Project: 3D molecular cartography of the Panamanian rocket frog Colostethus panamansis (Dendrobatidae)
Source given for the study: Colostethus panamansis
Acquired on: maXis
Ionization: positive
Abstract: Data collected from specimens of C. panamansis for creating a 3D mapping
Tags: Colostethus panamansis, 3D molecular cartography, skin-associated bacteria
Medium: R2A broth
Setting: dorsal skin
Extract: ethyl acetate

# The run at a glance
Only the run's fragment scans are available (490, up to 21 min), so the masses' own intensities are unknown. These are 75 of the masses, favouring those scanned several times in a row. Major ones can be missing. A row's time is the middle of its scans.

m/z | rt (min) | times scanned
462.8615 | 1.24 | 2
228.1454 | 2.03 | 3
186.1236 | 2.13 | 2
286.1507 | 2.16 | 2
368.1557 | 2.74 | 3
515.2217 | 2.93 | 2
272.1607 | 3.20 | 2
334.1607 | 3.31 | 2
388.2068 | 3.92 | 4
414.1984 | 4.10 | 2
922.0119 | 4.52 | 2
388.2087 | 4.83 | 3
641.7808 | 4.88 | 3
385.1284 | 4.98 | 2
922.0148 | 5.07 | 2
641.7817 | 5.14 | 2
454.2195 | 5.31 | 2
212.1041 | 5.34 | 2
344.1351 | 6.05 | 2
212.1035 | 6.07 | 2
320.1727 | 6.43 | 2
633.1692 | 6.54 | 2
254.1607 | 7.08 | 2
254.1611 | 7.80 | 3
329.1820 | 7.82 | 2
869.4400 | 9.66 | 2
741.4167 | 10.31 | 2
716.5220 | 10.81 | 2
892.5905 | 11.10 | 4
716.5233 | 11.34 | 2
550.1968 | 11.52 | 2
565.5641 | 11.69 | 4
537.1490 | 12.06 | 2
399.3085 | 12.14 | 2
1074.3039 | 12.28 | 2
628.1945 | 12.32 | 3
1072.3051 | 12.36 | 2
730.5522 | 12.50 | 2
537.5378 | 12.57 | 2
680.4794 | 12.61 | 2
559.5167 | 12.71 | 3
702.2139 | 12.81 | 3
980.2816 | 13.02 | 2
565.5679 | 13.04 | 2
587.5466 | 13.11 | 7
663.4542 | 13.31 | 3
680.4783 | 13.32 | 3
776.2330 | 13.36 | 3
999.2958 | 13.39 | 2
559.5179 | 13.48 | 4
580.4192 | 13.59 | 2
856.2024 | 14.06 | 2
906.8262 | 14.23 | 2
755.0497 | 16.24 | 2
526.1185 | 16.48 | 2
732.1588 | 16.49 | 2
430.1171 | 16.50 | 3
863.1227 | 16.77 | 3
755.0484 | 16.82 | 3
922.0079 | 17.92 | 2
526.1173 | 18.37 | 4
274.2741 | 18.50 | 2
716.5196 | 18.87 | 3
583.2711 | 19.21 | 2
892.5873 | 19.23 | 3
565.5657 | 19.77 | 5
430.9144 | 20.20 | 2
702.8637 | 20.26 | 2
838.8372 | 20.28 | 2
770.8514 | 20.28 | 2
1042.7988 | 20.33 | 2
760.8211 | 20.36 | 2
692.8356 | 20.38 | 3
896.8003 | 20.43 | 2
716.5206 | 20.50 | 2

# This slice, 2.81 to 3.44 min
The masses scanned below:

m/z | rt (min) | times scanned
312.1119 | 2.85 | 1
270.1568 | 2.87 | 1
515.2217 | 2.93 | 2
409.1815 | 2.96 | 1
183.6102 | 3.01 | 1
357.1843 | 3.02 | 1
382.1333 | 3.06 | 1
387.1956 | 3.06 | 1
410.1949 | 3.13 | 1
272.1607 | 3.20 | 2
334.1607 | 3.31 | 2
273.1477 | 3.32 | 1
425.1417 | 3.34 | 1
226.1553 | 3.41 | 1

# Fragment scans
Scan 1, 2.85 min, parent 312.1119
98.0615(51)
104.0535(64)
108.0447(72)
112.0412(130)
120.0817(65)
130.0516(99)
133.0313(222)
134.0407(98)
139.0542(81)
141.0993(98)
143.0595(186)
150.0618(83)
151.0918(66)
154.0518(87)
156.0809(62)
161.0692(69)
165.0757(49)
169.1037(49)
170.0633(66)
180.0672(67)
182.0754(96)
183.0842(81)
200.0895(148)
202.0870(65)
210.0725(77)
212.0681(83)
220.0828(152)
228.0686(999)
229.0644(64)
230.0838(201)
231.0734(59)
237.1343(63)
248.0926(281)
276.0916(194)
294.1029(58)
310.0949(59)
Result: Precursor loses 2 H2O to 276.0916. Small ions: 112.0412 C5H6NO2+. Tentative formulas, best first: C11H22NO7S+, score 0.21.

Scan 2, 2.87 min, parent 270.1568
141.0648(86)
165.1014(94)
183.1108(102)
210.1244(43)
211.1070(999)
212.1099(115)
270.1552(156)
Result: C11H20N5O3+; most likely C11H19N5O3 as [M+H]+. No structure assigned. Class: Carboxylic acids and derivatives.
Possible structures for C11H19N5O3 [M+H]+ (probability):
- 0.15 N=C(N)NCCCC1NC(=O)C2CC(O)CN2C1=O (in silico)
- 0.03 NC(N)=NCCCC1NC2CCC(C(=O)O)N2C1=O (in silico)
- 0.82 something else
Peaks:
- m/z 270.1552 precursor
- m/z 211.1070 C10H15N2O3+ loss of CH5N3
- m/z 210.1244 C10H16N3O2+ loss of CH4N2O
- m/z 165.1014 C9H13N2O+
- m/z 141.0648 C6H9N2O2+

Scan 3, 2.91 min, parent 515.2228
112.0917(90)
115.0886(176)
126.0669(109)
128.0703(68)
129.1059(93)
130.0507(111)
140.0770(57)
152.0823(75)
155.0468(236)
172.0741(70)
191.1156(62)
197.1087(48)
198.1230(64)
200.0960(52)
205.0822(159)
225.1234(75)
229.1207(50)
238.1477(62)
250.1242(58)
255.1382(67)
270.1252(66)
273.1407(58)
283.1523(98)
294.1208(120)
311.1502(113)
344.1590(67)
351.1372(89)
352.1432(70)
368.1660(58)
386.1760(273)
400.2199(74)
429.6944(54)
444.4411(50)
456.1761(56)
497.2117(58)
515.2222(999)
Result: Precursor loses H2O to 497.2117, C5H7NO3 to 386.1760, C12H20O10 to 191.1156.

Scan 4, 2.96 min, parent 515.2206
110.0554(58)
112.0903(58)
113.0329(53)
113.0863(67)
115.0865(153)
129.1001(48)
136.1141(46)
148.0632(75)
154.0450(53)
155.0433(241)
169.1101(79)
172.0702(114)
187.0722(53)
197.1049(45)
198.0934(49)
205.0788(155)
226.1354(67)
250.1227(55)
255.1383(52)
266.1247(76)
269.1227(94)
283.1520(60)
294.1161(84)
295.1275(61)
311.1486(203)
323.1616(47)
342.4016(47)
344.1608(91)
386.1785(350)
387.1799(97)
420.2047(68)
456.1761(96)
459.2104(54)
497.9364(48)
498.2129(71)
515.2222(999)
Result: Precursor loses C5H7NO3 to 386.1785. Small ions: 115.0865 C5H11N2O+, 113.0329 C4H5N2O2+.

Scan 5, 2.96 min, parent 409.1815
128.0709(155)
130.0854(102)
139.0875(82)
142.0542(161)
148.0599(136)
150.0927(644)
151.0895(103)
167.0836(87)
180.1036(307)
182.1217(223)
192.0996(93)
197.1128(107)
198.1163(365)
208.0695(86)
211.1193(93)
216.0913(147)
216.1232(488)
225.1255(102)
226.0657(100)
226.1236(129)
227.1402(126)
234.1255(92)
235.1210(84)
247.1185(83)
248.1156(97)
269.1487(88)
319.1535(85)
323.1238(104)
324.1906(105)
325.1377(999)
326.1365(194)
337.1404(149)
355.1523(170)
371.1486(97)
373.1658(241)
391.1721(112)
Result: Best ion formula, uncertain: C16H29N2O10+. A better scan would help confirm this.
Peaks:
- m/z 391.1721 C16H27N2O9+ loss of H2O
- m/z 355.1523 C16H23N2O7+ loss of 3 H2O
- m/z 337.1404 C16H21N2O6+
- m/z 325.1377 C15H21N2O6+
- m/z 323.1238 C15H19N2O6+
- m/z 319.1535 C13H23N2O7+ loss of C3H6O3
- m/z 269.1487 C13H21N2O4+
- m/z 247.1185 C11H19O6+
- m/z 227.1402 C11H19N2O3+
- m/z 226.1236 C15H16NO+
- m/z 225.1255 C11H17N2O3+
- m/z 216.1232 C10H18NO4+
- m/z 211.1193 C8H19O6+
- m/z 197.1128 C6H17N2O5+
- m/z 180.1036 C10H14NO2+
- m/z 167.0836 C13H11+
- m/z 150.0927 C9H12NO+
- m/z 148.0599 C5H10NO4+
- m/z 139.0875 C7H11N2O+
- m/z 130.0854 C6H12NO2+
- m/z 128.0709 C6H10NO2+

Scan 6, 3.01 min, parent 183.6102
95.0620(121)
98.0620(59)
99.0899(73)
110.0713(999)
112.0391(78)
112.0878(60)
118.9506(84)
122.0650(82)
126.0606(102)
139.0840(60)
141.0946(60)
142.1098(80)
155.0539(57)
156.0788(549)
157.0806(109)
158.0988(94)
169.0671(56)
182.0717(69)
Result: No confident match or formula.

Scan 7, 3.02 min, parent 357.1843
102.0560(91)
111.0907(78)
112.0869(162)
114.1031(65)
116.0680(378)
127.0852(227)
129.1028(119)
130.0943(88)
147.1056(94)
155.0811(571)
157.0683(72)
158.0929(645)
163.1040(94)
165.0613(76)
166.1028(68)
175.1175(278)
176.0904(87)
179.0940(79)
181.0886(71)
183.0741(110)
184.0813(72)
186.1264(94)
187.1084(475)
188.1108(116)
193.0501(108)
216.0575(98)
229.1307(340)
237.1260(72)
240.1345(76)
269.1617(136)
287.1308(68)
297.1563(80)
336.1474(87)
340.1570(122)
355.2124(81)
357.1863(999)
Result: Precursor loses NH3 to 340.1570. Small ions: 102.0560 C4H8NO2+.

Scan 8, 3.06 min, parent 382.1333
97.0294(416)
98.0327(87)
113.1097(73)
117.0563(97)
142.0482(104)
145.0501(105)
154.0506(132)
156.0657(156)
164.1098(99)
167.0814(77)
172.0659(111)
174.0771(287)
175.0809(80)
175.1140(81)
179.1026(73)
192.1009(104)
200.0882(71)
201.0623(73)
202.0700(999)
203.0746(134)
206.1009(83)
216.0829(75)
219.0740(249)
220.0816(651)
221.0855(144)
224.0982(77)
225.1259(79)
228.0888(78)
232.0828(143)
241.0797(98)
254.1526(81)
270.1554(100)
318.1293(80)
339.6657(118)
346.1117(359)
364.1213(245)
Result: Best ion formula, uncertain: C14H24NO11+.
Peaks:
- m/z 364.1213 C14H22NO10+ loss of H2O
- m/z 346.1117 C14H20NO9+ loss of 2 H2O
- m/z 232.0828 C9H14NO6+
- m/z 228.0888 C10H14NO5+
- m/z 220.0816 C8H14NO6+
- m/z 206.1009 C8H16NO5+
- m/z 202.0700 C8H12NO5+
- m/z 201.0623 C5H13O8+
- m/z 192.1009 C11H14NO2+
- m/z 174.0771 C7H12NO4+
- m/z 156.0657 C7H10NO3+
- m/z 154.0506 C7H8NO3+
- m/z 145.0501 C6H9O4+
- m/z 142.0482 C6H8NO3+
- m/z 117.0563 C5H9O3+
- m/z 97.0294 C5H5O2+

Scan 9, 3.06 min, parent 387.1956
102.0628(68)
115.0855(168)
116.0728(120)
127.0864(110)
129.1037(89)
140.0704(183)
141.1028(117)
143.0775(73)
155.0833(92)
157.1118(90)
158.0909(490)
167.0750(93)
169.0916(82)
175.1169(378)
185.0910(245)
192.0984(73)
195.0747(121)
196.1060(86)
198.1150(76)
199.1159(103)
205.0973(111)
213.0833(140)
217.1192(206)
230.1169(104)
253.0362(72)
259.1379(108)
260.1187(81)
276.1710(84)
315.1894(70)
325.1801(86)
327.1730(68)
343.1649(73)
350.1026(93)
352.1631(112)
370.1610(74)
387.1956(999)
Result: Precursor loses C2H4O2 to 327.1730. Small ions: 115.0855 C5H11N2O+.

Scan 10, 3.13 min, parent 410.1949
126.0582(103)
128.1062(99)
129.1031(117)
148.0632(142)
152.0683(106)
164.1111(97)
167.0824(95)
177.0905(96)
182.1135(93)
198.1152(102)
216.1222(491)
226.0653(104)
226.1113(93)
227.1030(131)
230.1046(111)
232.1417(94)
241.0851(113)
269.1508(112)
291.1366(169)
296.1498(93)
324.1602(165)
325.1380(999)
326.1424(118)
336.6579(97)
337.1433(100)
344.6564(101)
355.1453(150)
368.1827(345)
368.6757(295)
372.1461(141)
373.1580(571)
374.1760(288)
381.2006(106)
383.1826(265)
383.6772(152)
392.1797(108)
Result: Precursor loses HCN to 383.1826, 2 H2O to 374.1760, C2H2O to 368.1827.

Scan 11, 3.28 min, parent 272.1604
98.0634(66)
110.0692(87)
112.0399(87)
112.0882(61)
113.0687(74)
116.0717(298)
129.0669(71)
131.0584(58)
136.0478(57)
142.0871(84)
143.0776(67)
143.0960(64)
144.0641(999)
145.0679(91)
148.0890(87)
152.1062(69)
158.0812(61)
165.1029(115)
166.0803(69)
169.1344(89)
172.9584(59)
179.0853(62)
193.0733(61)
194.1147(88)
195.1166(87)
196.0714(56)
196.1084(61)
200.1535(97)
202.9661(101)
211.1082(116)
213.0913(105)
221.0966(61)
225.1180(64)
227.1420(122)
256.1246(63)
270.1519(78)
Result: Tentative formulas, best first: C12H22N3O4+, score 0.63. The first would be C12H21N3O4 as [M+H]+. Assuming C12H22N3O4+: assigned product ions: 211.1082 C10H15N2O3+, 196.1084 C9H14N3O2+, 194.1147 C6H16N3O4+, 169.1344 C9H17N2O+, 166.0803 C4H12N3O4+, 165.1029 C9H13N2O+, 158.0812 C7H12NO3+, 152.1062 C9H14NO+, 144.0641 C6H10NO3+, 142.0871 C7H12NO2+, 129.0669 C5H9N2O2+, 116.0717 C5H10NO2+, 112.0399 C5H6NO2+.

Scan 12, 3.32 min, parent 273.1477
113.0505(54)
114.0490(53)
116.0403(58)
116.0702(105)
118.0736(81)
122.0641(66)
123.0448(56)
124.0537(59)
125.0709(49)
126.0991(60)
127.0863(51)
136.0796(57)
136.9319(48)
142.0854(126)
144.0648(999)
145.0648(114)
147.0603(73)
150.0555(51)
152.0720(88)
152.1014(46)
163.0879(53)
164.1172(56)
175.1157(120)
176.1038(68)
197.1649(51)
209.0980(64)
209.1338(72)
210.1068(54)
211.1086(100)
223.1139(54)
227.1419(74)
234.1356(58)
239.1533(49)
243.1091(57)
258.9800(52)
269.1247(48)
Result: Tentative formulas, best first: C12H21N2O5+, score 0.08.

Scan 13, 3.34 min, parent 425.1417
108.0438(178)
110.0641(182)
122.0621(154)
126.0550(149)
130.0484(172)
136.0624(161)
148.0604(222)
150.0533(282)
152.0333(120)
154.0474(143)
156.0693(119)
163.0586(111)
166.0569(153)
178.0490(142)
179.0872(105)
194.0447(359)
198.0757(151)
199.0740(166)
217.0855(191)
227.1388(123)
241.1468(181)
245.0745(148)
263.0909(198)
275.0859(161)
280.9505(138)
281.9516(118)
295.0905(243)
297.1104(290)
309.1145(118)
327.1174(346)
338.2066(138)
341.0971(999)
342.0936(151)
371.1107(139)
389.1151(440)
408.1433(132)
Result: Precursor loses 3 H2O to 371.1107, C6H10O5 to 263.0909.

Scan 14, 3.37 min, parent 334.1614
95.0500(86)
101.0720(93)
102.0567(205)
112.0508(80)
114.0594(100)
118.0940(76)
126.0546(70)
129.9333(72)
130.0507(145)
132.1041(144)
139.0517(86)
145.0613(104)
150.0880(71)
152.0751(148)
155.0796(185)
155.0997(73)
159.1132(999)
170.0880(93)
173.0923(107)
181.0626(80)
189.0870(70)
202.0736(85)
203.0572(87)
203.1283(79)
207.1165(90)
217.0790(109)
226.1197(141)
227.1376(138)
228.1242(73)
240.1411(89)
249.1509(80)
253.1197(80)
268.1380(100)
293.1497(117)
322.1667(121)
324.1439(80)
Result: Small ions: 102.0567 C4H8NO2+, 101.0720 C4H9N2O+.

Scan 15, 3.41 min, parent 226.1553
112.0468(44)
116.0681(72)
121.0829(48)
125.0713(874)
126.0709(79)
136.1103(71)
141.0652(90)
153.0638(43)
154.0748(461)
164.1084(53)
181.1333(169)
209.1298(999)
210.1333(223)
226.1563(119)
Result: C11H20N3O2+; most likely C11H19N3O2 as [M+H]+. No structure assigned. Class: Carboxylic acids and derivatives.
Possible structures for C11H19N3O2 [M+H]+ (probability):
- 0.39 NCCCCC1NC(=O)C2CCCN2C1=O
- 0.61 something else
Peaks:
- m/z 226.1563 precursor
- m/z 209.1298 C11H17N2O2+ loss of NH3
- m/z 181.1333 C10H17N2O+ loss of CH3NO
- m/z 164.1084 C10H14NO+ loss of CH6N2O
- m/z 141.0652 C6H9N2O2+ loss of C5H11N
- m/z 136.1103 C9H14N+ loss of C2H6N2O2
- m/z 125.0713 C6H9N2O+

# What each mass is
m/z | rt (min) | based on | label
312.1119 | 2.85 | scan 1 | unknown
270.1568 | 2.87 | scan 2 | probably C11H19N5O3 [M+H]+
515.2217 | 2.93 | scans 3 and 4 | unknown
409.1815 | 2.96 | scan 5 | tentatively C16H29N2O10+
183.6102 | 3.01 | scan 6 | unknown
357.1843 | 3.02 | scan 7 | unknown
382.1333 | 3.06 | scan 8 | tentatively C14H24NO11+
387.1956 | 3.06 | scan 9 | unknown
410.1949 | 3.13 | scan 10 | unknown
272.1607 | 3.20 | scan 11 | unknown
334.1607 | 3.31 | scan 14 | unknown
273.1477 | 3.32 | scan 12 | unknown
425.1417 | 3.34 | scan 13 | unknown
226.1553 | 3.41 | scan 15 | probably C11H19N3O2 [M+H]+